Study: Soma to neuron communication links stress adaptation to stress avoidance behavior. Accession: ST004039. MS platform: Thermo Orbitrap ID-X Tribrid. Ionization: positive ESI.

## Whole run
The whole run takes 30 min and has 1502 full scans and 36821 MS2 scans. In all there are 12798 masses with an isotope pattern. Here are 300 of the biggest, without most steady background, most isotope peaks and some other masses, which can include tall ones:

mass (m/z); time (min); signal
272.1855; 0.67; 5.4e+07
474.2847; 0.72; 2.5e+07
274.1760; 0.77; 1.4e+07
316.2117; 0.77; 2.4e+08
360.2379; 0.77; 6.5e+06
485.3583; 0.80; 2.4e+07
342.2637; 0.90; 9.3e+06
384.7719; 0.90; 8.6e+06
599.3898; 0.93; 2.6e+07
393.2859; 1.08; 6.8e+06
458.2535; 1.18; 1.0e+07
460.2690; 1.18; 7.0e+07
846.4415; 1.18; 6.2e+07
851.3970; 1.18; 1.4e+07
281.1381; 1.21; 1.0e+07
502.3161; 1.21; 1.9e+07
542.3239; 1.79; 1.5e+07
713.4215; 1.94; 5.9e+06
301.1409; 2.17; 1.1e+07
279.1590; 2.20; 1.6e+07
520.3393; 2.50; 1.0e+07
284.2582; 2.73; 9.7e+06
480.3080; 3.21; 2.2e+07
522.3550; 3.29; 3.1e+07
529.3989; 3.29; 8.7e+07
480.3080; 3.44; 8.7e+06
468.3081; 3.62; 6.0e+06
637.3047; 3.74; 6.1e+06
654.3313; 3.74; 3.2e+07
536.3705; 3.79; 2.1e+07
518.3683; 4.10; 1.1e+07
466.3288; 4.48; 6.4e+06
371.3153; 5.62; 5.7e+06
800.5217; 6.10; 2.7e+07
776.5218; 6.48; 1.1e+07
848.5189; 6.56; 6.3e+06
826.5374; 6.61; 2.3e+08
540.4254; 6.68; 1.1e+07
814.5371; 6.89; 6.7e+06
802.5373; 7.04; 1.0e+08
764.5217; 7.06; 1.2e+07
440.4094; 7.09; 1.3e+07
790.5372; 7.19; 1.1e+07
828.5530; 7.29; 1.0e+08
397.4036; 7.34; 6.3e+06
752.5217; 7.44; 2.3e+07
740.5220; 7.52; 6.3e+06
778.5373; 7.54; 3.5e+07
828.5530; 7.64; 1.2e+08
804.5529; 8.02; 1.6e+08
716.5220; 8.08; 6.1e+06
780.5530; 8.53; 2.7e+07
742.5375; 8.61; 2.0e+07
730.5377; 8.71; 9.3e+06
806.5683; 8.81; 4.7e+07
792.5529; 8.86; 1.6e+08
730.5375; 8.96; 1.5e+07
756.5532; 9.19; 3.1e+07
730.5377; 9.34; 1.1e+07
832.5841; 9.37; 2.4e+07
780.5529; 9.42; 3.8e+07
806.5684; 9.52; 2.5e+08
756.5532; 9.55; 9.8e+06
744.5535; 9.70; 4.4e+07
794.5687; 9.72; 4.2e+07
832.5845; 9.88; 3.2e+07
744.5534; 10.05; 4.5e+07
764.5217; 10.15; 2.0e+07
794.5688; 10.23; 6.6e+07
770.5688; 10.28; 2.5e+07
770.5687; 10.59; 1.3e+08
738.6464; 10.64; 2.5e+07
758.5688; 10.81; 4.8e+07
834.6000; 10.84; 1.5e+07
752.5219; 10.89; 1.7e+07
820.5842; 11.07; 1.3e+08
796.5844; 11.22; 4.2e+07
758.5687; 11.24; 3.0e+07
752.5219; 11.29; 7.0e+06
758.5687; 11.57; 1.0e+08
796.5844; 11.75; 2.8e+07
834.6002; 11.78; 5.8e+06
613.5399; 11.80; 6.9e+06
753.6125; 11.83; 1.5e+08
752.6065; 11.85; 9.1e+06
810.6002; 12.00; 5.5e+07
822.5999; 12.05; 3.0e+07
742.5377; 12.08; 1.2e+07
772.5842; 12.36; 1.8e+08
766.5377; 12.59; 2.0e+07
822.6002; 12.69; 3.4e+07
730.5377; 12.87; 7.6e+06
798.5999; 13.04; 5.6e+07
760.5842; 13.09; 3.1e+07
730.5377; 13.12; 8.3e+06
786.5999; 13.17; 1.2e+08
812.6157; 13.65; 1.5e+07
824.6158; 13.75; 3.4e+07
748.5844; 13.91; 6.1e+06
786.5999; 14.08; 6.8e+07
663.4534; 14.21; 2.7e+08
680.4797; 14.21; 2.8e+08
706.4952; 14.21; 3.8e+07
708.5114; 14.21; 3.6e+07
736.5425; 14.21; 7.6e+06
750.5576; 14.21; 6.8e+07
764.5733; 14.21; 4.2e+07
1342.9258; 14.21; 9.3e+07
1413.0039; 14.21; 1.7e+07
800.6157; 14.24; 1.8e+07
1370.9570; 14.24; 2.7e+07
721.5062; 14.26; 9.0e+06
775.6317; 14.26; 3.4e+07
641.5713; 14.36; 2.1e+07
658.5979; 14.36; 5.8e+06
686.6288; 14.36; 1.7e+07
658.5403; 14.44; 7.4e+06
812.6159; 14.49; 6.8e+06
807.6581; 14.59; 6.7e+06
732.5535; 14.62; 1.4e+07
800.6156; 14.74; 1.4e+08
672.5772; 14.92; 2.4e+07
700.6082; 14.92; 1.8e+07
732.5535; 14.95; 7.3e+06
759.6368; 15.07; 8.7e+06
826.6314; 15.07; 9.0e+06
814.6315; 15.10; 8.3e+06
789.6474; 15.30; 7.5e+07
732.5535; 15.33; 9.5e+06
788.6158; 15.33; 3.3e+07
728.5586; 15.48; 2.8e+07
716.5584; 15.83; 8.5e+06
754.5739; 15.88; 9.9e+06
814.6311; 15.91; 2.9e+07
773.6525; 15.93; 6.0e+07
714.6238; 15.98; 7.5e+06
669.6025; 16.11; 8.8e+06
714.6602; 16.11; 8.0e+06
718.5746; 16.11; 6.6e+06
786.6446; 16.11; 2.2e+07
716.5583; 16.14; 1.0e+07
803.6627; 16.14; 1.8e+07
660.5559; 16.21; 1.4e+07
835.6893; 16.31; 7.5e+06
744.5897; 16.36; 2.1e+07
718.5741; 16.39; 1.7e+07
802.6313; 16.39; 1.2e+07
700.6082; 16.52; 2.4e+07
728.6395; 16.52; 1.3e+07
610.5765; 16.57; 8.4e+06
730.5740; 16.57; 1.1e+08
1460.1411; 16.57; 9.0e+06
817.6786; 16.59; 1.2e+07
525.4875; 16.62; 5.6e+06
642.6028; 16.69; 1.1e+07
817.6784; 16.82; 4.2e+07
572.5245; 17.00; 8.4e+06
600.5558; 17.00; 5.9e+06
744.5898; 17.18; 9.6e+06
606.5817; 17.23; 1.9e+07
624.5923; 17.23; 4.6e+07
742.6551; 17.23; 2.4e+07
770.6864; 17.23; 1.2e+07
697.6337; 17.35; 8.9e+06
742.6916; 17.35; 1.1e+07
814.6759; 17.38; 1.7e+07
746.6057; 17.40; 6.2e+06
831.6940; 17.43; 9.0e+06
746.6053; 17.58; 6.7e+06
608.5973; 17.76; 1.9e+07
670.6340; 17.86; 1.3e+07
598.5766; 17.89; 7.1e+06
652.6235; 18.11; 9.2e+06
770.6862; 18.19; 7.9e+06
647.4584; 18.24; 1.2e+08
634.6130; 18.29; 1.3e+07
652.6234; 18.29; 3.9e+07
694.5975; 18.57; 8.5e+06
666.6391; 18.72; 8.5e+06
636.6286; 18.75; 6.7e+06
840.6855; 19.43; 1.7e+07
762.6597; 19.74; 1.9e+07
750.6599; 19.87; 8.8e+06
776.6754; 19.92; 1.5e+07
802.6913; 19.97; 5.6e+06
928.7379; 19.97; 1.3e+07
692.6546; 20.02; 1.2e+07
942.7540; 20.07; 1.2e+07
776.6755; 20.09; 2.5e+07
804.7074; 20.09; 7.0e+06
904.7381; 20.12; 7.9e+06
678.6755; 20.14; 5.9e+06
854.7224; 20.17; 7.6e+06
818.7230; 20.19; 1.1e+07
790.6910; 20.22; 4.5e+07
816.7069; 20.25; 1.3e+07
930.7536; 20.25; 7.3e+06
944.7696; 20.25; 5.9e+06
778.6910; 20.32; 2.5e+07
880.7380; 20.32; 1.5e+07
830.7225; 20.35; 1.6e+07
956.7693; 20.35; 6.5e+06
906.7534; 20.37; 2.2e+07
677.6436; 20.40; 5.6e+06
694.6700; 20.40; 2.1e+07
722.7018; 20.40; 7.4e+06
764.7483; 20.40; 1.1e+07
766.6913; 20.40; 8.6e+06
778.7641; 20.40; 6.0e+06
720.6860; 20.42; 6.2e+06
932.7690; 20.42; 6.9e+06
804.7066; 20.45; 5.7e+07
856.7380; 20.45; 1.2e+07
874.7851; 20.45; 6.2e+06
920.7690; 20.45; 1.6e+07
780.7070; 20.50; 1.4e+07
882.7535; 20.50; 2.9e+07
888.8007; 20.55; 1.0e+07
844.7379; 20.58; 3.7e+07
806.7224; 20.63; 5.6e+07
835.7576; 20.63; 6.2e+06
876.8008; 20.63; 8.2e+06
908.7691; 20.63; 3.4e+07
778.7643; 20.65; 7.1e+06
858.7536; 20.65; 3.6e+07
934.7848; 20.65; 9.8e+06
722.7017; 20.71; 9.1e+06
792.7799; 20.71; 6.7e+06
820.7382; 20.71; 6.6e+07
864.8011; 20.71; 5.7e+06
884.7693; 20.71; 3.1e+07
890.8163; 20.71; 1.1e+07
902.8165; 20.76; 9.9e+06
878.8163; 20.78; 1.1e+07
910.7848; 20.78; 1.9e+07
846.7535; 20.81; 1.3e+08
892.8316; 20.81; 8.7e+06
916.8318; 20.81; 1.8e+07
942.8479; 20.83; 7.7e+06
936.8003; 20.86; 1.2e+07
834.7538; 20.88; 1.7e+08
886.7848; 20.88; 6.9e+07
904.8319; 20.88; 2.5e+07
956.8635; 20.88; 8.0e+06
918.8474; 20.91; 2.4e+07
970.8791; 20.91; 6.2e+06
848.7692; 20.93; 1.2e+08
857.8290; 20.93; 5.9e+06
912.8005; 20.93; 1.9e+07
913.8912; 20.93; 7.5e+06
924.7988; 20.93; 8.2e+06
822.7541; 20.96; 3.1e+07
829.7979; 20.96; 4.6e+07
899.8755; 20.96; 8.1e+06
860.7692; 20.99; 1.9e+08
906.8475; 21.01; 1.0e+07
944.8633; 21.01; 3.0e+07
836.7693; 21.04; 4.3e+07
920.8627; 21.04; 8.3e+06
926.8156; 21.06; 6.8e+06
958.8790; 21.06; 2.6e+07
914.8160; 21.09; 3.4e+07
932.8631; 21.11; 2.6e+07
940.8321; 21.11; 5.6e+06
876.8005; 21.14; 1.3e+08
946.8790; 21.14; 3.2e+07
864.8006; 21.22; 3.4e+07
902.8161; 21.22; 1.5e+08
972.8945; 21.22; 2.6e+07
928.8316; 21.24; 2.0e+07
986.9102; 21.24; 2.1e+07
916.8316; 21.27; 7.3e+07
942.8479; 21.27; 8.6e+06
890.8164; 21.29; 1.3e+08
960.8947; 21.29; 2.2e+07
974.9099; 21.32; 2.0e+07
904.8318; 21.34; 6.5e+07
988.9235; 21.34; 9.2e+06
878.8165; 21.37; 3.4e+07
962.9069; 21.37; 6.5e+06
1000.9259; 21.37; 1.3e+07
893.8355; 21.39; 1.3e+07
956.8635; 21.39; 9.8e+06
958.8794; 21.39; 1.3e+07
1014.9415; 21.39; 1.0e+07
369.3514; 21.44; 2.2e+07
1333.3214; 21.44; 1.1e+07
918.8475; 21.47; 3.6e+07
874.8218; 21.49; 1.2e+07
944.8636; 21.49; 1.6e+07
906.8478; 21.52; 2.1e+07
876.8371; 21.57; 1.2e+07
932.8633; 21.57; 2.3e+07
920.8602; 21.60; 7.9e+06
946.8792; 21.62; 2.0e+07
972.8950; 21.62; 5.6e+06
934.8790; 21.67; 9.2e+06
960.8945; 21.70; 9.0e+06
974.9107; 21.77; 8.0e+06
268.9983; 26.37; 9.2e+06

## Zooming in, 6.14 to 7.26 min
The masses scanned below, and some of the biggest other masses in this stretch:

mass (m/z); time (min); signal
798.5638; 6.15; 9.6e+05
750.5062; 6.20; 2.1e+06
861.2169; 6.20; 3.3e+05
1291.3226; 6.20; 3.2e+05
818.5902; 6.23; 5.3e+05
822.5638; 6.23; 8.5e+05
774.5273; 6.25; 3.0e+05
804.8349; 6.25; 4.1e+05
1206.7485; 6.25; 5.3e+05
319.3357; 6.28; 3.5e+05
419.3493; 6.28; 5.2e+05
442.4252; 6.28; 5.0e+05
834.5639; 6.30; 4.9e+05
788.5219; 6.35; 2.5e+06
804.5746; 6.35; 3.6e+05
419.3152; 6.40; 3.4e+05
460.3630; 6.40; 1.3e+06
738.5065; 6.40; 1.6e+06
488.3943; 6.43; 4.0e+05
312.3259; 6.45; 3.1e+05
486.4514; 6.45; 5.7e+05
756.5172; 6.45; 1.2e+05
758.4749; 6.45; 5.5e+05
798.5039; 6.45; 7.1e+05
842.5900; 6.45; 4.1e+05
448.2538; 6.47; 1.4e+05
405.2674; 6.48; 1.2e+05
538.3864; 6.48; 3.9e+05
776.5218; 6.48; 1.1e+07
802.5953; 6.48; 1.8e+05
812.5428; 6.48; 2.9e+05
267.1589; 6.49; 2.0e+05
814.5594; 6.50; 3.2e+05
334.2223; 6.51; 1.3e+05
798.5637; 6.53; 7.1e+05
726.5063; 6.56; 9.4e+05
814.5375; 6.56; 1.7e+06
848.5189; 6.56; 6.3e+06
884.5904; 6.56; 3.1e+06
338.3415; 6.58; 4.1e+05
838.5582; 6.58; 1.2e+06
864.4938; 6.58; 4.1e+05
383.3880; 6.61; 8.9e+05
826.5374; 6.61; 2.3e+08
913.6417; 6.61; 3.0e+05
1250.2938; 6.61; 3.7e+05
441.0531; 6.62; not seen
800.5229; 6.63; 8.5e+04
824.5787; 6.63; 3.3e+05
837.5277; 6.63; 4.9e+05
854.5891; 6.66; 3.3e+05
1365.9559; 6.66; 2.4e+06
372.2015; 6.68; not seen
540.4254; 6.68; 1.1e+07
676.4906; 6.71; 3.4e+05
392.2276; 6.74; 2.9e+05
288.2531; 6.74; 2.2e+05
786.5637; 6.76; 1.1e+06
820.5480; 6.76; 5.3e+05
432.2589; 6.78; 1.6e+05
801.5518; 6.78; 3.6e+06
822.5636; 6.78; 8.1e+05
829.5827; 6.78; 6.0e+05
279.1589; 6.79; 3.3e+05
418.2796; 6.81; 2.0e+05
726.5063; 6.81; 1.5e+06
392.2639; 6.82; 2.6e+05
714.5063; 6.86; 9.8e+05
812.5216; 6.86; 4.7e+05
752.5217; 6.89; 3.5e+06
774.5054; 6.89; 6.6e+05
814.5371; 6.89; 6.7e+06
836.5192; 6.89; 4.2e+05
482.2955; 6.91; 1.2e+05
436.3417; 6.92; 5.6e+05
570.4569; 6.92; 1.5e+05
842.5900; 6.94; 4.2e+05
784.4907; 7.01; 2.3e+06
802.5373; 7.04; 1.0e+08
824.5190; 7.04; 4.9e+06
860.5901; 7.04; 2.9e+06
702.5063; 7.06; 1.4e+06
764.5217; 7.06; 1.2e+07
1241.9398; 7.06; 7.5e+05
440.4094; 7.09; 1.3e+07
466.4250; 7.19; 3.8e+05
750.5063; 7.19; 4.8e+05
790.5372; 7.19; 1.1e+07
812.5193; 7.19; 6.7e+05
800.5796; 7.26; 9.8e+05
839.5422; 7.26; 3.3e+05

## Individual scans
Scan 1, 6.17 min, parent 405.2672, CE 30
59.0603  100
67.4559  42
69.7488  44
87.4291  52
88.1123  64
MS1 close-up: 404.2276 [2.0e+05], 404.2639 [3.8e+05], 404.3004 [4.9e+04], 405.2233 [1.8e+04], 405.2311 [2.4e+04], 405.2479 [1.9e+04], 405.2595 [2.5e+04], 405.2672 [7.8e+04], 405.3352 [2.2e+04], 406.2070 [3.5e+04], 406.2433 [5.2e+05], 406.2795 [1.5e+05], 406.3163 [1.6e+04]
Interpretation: Tentative composition C20H38NO7+. The selected precursor is its M+1 isotope peak. The spectrum may be mixed.

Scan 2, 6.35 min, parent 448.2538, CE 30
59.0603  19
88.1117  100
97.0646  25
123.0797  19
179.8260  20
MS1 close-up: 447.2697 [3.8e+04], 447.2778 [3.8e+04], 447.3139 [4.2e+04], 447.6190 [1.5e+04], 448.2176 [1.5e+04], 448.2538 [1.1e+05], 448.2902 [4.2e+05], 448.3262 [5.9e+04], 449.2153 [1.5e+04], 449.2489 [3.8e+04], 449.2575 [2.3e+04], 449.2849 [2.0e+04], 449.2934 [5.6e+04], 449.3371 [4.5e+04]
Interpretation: Fragments with one fitting formula: 97.0646 C6H9O+, 88.1117 C5H14N+, 59.0603 C2H7N2+. No formula scored well. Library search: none. The spectrum may be mixed.

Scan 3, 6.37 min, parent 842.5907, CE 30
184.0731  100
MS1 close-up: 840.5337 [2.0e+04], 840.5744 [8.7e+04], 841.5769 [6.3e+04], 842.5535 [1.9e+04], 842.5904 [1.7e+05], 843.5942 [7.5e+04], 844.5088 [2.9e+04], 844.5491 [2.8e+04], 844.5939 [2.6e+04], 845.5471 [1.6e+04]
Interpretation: C46H85NO10P+; most likely C46H84NO10P as [M+H]+. No structure assigned. Likely class: Glycerophospholipids.
Fragment ions:
184.0731 C5H15NO4P+

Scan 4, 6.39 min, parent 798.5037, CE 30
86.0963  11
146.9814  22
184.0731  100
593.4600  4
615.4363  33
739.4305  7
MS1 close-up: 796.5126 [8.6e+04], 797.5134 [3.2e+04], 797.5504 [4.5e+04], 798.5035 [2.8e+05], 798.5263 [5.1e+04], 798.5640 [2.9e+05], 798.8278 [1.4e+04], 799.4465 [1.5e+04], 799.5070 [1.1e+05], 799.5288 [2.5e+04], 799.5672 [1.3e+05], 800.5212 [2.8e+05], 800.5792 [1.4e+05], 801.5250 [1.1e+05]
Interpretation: Composition C44H74NNaO8P+; not identified further. Likely class: Glycerophospholipids.
Fragment ions:
739.4305 C41H65NaO8P+ loss of C3H9N
146.9814 C2H5NaO4P+
86.0963 C5H12N+

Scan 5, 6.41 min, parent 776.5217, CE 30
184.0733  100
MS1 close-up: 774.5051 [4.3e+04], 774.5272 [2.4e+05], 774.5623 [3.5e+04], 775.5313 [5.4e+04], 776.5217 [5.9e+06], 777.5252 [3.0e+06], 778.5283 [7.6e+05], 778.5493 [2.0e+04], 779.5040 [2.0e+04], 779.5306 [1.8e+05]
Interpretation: C44H75NO8P+; most likely C44H74NO8P as [M+H]+. No structure assigned. Likely class: Glycerophospholipids.
Fragment ions:
184.0733 C5H15NO4P+

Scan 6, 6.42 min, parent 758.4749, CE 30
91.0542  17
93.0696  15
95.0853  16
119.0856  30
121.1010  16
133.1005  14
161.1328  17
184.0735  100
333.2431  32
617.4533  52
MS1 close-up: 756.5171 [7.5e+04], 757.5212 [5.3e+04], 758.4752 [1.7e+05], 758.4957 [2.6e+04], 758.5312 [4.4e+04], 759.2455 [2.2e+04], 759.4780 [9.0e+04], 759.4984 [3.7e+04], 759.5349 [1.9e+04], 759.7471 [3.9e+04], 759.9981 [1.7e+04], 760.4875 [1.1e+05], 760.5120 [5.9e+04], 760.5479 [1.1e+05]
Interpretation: Composition C43H69NO8P+; not identified further.
Fragment ions:
184.0735 C5H15NO4P+
161.1328 C12H17+
133.1005 C10H13+
121.1010 C9H13+
119.0856 C9H11+
95.0853 C7H11+
93.0696 C7H9+
91.0542 C7H7+

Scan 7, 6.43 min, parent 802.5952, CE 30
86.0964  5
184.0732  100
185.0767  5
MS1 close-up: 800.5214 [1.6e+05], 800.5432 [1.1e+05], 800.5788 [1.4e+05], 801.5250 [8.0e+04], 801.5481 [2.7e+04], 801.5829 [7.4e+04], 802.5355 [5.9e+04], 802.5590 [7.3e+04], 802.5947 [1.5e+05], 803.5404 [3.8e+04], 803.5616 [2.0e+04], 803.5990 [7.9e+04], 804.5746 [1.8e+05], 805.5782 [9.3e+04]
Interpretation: Lipid PC 36:2;O (C44H84NO9P, [M+H]+); chains and positions are not fixed.
Fragment ions:
184.0732 C5H15NO4P+
86.0964 C5H12N+

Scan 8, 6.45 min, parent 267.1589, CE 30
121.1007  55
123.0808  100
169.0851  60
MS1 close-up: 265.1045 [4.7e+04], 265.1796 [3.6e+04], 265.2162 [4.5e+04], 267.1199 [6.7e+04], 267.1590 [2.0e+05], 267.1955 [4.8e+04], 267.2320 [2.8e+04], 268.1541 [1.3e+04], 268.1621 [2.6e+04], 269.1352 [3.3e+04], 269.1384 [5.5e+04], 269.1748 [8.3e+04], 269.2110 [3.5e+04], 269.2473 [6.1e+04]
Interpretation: Composition C15H23O4+; not identified further.
Fragment ions:
169.0851 C9H13O3+ loss of C6H10O
123.0808 C8H11O+
121.1007 C9H13+

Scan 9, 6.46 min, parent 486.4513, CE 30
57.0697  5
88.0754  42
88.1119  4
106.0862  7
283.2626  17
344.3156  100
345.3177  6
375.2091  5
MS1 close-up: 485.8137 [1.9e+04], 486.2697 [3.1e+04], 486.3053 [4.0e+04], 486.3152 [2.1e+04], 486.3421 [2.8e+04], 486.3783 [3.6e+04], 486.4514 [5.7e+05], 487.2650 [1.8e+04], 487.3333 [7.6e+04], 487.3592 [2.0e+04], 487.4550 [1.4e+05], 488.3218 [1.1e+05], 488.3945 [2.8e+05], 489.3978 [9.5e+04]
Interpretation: Tentative composition C29H60NO4+.
Fragment ions:
344.3156 C20H42NO3+
283.2626 C18H35O2+
106.0862 C4H12NO2+
88.1119 C5H14N+
88.0754 C4H10NO+
57.0697 C4H9+

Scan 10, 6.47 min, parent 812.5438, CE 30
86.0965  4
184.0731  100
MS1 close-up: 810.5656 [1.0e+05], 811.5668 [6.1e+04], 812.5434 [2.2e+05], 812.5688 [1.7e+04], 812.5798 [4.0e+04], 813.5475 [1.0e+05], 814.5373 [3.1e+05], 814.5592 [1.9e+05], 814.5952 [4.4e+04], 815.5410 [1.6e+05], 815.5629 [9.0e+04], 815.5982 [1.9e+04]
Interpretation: Composition C44H79NO10P+; not identified further.
Fragment ions:
184.0731 C5H15NO4P+
86.0965 C5H12N+

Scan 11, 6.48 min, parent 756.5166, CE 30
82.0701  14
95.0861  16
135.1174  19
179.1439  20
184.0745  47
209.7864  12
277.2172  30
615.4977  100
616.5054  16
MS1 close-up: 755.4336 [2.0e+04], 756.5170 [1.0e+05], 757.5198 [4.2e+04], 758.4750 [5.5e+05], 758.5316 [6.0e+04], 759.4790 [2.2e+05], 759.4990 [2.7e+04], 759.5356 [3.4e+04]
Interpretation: Composition C41H75NO9P+; not identified further. Likely class: Glycerophospholipids.
Fragment ions:
616.5054 C35H71NO5P+
615.4977 C39H67O5+
135.1174 C10H15+
95.0861 C7H11+

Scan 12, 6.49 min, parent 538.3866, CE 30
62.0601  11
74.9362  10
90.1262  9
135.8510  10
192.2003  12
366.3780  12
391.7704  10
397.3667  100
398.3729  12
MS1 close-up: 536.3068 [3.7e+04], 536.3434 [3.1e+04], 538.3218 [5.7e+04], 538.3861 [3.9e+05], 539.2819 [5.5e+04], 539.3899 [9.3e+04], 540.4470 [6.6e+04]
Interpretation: Lipid: LPE 22:0 (C27H56NO7P, [M+H]+). The spectrum gives chain length, not branching or attachment site.
Fragment ions:
397.3667 C25H49O3+
62.0601 C2H8NO+

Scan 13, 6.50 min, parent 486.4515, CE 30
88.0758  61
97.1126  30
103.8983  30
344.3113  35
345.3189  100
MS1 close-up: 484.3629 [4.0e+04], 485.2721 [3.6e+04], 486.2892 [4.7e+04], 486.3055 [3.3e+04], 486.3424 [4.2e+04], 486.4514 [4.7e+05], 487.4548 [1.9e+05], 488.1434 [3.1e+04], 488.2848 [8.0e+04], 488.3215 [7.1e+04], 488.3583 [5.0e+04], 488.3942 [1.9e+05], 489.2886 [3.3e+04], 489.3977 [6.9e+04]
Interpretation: Tentative composition C29H60NO4+. This scan alone may not settle the call. Some main peaks are unassigned, so the spectrum may be mixed.

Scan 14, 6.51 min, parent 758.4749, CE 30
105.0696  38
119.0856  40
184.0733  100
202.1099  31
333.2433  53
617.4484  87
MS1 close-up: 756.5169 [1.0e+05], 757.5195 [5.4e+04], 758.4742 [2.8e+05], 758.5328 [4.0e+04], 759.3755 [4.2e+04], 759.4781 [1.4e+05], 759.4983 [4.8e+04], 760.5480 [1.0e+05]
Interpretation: Tentative composition C43H69NO8P+. Likely class: Glycerophospholipids.
Fragment ions:
184.0733 C5H15NO4P+
119.0856 C9H11+
105.0696 C8H9+

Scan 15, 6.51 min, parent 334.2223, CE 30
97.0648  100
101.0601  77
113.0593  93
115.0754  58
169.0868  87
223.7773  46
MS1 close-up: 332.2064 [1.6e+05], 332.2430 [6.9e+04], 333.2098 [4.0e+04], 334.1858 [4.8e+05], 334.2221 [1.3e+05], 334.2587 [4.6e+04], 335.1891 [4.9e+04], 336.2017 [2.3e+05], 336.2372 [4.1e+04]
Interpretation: C16H32NO6+; most likely C16H28O6 as [M+NH4]+. No structure assigned. The spectrum may be mixed.
Fragment ions:
115.0754 C6H11O2+
113.0593 C6H9O2+
101.0601 C5H9O2+
97.0648 C6H9O+

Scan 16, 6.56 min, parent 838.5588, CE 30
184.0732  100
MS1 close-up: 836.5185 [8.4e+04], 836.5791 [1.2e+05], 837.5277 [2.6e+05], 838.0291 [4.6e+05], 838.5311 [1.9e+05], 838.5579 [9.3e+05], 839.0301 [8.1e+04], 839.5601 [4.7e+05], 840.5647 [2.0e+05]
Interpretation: Composition C46H81NO10P+; not identified further. Likely class: Glycerophospholipids.
Fragment ions:
184.0732 C5H15NO4P+

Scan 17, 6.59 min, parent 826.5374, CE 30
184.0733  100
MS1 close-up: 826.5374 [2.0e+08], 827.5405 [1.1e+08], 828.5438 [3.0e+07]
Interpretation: Lipid PC 40:10 (C48H76NO8P, [M+H]+); chains and positions are not fixed.
Fragment ions:
184.0733 C5H15NO4P+

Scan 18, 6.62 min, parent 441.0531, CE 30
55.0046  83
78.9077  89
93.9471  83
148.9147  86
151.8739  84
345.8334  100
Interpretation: Likely inorganic or metal-containing ion.

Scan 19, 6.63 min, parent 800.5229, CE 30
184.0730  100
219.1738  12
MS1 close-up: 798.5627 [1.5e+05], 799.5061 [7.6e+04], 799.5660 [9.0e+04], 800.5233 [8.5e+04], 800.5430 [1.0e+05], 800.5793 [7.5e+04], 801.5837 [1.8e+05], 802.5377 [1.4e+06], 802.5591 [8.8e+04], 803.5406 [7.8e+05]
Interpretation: C46H75NO8P+; most likely C46H74NO8P as [M+H]+. No structure assigned. Likely class: Glycerophospholipids.
Fragment ions:
219.1738 C15H23O+
184.0730 C5H15NO4P+

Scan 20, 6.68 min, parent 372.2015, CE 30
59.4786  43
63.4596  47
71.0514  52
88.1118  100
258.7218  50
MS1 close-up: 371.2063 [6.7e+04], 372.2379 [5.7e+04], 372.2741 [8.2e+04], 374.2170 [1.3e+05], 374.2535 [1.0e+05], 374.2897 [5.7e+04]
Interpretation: Tentative composition C18H30NO7+. Some main peaks are unassigned, so the spectrum may be mixed.

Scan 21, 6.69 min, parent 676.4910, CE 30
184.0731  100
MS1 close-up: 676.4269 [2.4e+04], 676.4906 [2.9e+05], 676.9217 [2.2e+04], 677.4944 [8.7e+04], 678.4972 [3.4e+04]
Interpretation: phosphatidylcholine; PC 28:1; C36H70NO8P; [M+H]+.
Fragment ions:
184.0731 C5H15NO4P+

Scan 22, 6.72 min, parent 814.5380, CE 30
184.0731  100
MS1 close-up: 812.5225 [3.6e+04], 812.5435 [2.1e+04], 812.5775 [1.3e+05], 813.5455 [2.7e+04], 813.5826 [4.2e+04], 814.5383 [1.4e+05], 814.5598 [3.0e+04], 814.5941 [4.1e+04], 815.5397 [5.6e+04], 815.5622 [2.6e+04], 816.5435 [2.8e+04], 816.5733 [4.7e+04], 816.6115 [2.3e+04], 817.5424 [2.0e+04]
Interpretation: Tentative composition C47H77NO8P+.
Fragment ions:
184.0731 C5H15NO4P+

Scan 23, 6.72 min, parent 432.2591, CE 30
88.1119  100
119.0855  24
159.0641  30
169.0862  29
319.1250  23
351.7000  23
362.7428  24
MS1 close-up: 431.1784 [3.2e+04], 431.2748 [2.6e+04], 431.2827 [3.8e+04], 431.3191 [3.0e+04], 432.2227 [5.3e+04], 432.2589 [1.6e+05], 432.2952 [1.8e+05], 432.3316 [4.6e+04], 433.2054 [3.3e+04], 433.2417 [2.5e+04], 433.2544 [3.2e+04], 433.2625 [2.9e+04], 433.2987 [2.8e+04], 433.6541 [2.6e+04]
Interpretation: Fragments with one fitting formula: 119.0855 C9H11+, 88.1119 C5H14N+. No formula scored well. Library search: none. The spectrum may be mixed.

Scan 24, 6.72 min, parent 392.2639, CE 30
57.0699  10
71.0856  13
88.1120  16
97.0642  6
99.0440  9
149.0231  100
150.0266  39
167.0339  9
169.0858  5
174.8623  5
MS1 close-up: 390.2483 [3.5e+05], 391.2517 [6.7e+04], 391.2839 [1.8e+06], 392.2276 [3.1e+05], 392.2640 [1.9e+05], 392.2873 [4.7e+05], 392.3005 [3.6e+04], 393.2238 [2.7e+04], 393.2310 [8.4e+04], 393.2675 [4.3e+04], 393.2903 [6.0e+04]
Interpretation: Tentative composition C19H38NO7+. This ion alone may not settle the call. The spectrum may be mixed.
Fragment ions:
169.0858 C9H13O3+
167.0339 C8H7O4+
149.0231 C8H5O3+
99.0440 C5H7O2+
97.0642 C6H9O+
88.1120 C5H14N+
71.0856 C5H11+
57.0699 C4H9+

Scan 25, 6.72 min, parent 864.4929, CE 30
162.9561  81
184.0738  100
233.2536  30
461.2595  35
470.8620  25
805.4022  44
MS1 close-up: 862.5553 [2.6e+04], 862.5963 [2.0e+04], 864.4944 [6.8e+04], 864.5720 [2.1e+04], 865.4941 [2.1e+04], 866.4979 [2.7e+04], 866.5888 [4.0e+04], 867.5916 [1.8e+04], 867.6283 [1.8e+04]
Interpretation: Comes out with scan 17, and together they fit one molecule, C48H76NO8P, as [M+H]+ there and [M+K]+ here. Probably PC 40:10, C48H76NO8P, as [M+K]+. This ion alone may not settle the call.
Fragment ions:
162.9561 C2H5KO4P+

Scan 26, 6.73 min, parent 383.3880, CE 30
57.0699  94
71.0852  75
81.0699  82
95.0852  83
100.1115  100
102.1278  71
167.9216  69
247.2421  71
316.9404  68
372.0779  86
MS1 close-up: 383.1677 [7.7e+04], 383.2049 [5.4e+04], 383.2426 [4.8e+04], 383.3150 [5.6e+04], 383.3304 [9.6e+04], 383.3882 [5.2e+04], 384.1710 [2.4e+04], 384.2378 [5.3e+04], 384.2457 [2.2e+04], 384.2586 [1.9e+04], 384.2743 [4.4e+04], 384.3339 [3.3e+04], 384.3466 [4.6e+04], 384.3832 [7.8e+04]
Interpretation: Composition C25H51O2+; not identified further. This scan alone may not settle the call. The spectrum may be mixed.

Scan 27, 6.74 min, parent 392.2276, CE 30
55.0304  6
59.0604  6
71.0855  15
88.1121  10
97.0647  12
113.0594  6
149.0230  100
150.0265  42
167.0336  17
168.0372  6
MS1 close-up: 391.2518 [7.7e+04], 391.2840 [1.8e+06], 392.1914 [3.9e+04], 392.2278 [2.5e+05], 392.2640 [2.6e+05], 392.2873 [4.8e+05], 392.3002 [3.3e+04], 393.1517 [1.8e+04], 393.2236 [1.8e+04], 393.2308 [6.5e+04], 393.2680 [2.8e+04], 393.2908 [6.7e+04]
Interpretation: Tentative composition C18H34NO8+. This spectrum alone may not be enough to confirm it. The spectrum may be mixed.
Fragment ions:
167.0336 C8H7O4+
149.0230 C8H5O3+
113.0594 C6H9O2+
97.0647 C6H9O+
88.1121 C5H14N+
71.0855 C5H11+

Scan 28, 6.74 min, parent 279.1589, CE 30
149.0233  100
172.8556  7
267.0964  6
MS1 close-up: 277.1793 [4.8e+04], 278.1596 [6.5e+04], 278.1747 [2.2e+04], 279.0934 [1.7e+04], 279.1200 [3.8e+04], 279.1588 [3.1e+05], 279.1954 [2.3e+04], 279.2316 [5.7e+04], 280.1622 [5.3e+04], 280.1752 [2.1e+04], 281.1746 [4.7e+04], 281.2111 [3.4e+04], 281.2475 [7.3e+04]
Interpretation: Composition C16H23O4+; not identified further. Likely class: Benzene and substituted derivatives.
Fragment ions:
149.0233 C8H5O3+
Structure candidates for C16H22O4 [M+H]+, most likely first:
Dibutyl phthalate, CCCCOC(=O)c1ccccc1C(=O)OCCCC (0.26)
Diisobutyl phthalate, CC(C)COC(=O)c1ccccc1C(=O)OCC(C)C (0.05)
Octyl hydrogen phthalate, CCCCCCCCOC(=O)c1ccccc1C(=O)O (0.04)
something else (0.65)

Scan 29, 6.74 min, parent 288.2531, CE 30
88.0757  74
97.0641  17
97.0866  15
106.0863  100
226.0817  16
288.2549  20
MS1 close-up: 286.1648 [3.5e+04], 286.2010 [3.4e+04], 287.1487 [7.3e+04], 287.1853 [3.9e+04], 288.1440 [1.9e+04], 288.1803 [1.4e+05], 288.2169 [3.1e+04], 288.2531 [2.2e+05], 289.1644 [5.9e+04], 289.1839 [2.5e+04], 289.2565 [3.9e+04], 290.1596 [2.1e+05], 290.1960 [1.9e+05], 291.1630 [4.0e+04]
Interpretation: [M+H]+ of C16H33NO3; a weak lead is Lauryl diethanolamide, CCCCCCCCCCCC(=O)N(CCO)CCO or something close to it.
Fragment ions:
288.2549 C16H34NO3+ precursor
106.0863 C4H12NO2+
97.0641 C6H9O+
88.0757 C4H10NO+
Structure candidates for C16H33NO3 [M+H]+, most likely first:
Lauryl diethanolamide, CCCCCCCCCCCC(=O)N(CCO)CCO (0.32)
something else (0.68)

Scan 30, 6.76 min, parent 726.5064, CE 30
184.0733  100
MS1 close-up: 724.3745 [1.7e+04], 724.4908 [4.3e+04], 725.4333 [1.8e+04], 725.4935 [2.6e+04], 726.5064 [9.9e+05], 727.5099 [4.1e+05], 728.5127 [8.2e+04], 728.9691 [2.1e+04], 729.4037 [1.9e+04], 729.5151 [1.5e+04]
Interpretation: C40H73NO8P+; most likely C40H72NO8P as [M+H]+. No structure assigned. Likely class: Glycerophospholipids.
Fragment ions:
184.0733 C5H15NO4P+

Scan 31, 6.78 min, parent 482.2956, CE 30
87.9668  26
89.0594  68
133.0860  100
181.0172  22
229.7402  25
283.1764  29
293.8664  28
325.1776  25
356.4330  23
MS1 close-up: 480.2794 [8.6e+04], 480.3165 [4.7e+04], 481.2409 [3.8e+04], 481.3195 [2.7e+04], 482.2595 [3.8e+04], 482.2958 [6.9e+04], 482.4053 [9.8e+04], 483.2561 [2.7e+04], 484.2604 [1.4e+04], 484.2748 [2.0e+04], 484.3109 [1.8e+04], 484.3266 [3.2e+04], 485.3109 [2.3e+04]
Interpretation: Composition C22H44NO10+; not identified further. This scan alone may not settle the call. The spectrum may be mixed.

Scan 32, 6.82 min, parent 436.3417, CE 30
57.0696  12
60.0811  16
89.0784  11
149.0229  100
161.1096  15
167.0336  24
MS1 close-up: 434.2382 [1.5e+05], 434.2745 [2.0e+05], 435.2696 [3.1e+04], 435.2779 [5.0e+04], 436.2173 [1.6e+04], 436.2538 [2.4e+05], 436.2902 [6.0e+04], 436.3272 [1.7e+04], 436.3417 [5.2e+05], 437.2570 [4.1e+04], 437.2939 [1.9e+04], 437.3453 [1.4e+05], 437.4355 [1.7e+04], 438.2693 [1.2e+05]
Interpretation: C26H46NO4+; most likely C26H42O4 as [M+NH4]+. No structure assigned.
Fragment ions:
167.0336 C8H7O4+
149.0229 C8H5O3+
57.0696 C4H9+
Structure candidates for C26H42O4 [M+NH4]+, most likely first:
Dinonyl phthalate, CCCCCCCCCOC(=O)c1ccccc1C(=O)OCCCCCCCCC (0.10)
bis(2-ethylheptyl) benzene-1,2-dicarboxylate, CCCCCC(CC)COC(=O)c1ccccc1C(=O)OCC(CC)CCCCC (0.05)
Di(2,6-dimethyl-4-heptyl) phthalate, CC(C)CC(CC(C)C)OC(=O)c1ccccc1C(=O)OC(CC(C)C)CC(C)C (0.05)
dinonan-2-yl benzene-1,3-dicarboxylate, CCCCCCCC(C)OC(=O)c1cccc(C(=O)OC(C)CCCCCCC)c1 (0.04)
something else (0.76)

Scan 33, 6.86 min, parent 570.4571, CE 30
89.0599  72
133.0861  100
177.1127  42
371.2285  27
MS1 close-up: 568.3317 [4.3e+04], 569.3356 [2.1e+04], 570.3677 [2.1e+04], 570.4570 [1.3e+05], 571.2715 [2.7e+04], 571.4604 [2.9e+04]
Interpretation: C29H64NO9+; most likely C29H60O9 as [M+NH4]+. No structure assigned. Likely class: Organooxygen compounds.
Fragment ions:
177.1127 C8H17O4+
133.0861 C6H13O3+
89.0599 C4H9O2+
Structure candidates for C29H60O9 [M+NH4]+, most likely first:
CCCCCCCCCCCC(C)OCCOCCOCCOCCOCCOCCOCCOCCO (0.26)
CCCCCCCCCCCCCOCCOCCOCCOCCOCCOCCOCCOCCO (0.14)
CCCCCCCCCCC(CC)OCCOCCOCCOCCOCCOCCOCCOCCO (in silico) (0.04)
CCCCCCC(CCCCCC)OCCOCCOCCOCCOCCOCCOCCOCCO (in silico) (0.03)
something else (0.53)

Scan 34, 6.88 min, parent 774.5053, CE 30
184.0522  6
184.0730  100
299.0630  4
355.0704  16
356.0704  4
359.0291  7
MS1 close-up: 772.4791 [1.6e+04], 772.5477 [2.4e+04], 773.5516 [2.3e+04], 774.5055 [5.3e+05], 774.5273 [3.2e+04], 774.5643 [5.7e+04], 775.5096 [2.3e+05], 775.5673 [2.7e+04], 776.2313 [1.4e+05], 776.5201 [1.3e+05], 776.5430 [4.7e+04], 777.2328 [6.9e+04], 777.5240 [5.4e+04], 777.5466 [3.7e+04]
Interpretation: Composition C42H74NNaO8P+; not identified further. Likely class: Glycerophospholipids. This ion alone may not settle the call.

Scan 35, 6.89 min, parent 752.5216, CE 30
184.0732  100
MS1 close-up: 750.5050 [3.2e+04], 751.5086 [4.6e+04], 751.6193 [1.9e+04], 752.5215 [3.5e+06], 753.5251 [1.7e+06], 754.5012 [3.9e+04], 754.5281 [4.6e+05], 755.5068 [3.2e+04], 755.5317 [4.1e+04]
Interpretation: C42H75NO8P+; most likely C42H74NO8P as [M+H]+. No structure assigned. Likely class: Glycerophospholipids.
Fragment ions:
184.0732 C5H15NO4P+

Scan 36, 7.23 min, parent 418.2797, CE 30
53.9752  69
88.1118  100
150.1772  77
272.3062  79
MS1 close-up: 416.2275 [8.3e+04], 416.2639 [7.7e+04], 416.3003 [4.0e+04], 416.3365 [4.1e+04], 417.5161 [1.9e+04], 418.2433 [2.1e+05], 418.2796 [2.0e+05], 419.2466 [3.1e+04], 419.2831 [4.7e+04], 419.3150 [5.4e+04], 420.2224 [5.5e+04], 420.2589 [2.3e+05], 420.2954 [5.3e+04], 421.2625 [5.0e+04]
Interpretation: Tentative composition C21H40NO7+. This ion alone may not settle the call. The spectrum may be mixed.

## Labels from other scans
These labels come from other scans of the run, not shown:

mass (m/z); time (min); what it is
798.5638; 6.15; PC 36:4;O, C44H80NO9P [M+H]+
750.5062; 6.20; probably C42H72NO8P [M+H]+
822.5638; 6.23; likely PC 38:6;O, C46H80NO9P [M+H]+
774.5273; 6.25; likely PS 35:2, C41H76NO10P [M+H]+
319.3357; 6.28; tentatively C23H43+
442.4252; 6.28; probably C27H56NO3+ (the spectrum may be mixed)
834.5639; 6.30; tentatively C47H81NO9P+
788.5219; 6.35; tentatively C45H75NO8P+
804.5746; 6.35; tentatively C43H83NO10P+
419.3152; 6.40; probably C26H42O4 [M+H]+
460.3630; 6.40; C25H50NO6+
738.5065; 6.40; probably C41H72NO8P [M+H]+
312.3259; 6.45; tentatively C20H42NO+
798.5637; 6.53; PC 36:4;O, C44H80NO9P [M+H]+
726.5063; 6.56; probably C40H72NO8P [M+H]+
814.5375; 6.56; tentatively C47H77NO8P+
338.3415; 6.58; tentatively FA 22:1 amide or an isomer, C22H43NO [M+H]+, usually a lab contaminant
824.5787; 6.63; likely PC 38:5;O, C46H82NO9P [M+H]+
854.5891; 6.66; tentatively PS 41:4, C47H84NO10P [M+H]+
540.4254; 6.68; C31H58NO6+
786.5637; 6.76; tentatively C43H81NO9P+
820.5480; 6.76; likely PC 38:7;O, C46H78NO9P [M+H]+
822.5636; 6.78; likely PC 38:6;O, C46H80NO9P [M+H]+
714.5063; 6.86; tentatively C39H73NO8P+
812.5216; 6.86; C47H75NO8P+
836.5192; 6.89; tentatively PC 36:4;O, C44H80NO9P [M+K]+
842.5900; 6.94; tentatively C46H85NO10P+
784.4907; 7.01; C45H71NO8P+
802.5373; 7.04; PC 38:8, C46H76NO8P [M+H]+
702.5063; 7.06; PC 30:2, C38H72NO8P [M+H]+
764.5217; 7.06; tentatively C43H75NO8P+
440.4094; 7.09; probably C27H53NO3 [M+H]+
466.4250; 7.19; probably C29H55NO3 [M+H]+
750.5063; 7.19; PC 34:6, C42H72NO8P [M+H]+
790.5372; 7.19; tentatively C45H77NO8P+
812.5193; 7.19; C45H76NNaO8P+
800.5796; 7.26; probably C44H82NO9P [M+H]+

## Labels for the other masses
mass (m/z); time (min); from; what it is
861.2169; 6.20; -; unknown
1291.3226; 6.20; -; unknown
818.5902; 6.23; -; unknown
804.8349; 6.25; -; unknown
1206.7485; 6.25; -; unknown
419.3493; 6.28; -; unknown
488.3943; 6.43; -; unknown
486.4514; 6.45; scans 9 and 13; tentatively C29H60NO4+
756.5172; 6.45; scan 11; C41H75NO9P+
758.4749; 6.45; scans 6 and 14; C43H69NO8P+
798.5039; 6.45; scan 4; C44H74NNaO8P+
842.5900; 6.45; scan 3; probably C46H84NO10P [M+H]+
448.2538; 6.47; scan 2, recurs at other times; unknown (perhaps background, or a peak's tail)
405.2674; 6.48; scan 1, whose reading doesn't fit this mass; unknown
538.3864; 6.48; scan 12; LPE 22:0, C27H56NO7P [M+H]+
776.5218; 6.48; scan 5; probably C44H74NO8P [M+H]+
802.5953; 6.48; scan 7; PC 36:2;O, C44H84NO9P [M+H]+
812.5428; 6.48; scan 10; C44H79NO10P+
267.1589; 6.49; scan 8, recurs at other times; C15H23O4+ (perhaps background, or a peak's tail)
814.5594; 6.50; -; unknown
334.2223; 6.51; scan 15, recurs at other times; probably C16H28O6 [M+NH4]+ (the spectrum may be mixed) (perhaps background, or a peak's tail)
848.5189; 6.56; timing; probably [M+Na]+ of the molecule that gives 826.5374 (PC 40:10)
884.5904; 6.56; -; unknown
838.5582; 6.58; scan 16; C46H81NO10P+
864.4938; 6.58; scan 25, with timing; probably [M+K]+ of the molecule that gives 826.5374 (PC 40:10)
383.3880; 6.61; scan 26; probably C25H51O2+ (the spectrum may be mixed)
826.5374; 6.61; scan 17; PC 40:10, C48H76NO8P [M+H]+
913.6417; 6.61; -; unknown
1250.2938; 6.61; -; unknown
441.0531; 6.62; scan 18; probably an inorganic or metal-containing ion (not in the survey scan, so doubtful)
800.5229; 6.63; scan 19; probably C46H74NO8P [M+H]+
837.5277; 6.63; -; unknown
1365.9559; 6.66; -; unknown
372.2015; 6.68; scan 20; tentatively C18H30NO7+ (the spectrum may be mixed) (not in the survey scan, so doubtful)
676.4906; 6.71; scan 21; PC 28:1, C36H70NO8P [M+H]+
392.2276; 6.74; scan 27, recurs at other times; tentatively C18H34NO8+ (the spectrum may be mixed) (perhaps background, or a peak's tail)
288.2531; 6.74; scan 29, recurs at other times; tentatively Lauryl diethanolamide or an isomer, C16H33NO3 [M+H]+, usually a lab contaminant (perhaps background, or a peak's tail)
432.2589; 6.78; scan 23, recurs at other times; unknown (perhaps background, or a peak's tail)
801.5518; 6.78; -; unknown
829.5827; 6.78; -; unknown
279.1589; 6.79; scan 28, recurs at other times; C16H23O4+ (perhaps background, or a peak's tail)
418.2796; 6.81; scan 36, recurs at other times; tentatively C21H40NO7+ (the spectrum may be mixed) (perhaps background, or a peak's tail)
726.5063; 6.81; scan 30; probably C40H72NO8P [M+H]+
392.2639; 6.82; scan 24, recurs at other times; tentatively C19H38NO7+ (the spectrum may be mixed) (perhaps background, or a peak's tail)
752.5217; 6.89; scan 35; probably C42H74NO8P [M+H]+
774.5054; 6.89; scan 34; probably C42H74NNaO8P+
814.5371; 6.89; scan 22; tentatively C47H77NO8P+
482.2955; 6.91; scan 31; probably C22H44NO10+ (the spectrum may be mixed)
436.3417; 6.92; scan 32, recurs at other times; probably C26H42O4 [M+NH4]+ (perhaps background, or a peak's tail)
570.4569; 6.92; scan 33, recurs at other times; probably C29H60O9 [M+NH4]+ (perhaps background, or a peak's tail)
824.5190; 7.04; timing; probably [M+Na]+ of the molecule that gives 802.5373 (PC 38:8)
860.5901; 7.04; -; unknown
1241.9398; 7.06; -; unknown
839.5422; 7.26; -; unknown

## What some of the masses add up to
- At 6.61 min, 3 masses probably come from one molecule, PC 40:10 (C48H76NO8P): 826.5374 [M+H]+, 848.5189 [M+Na]+ and 864.4938 [M+K]+.
- At 7.04 min, 2 masses probably come from one molecule, PC 38:8 (C46H76NO8P): 802.5373 [M+H]+ and 824.5190 [M+Na]+.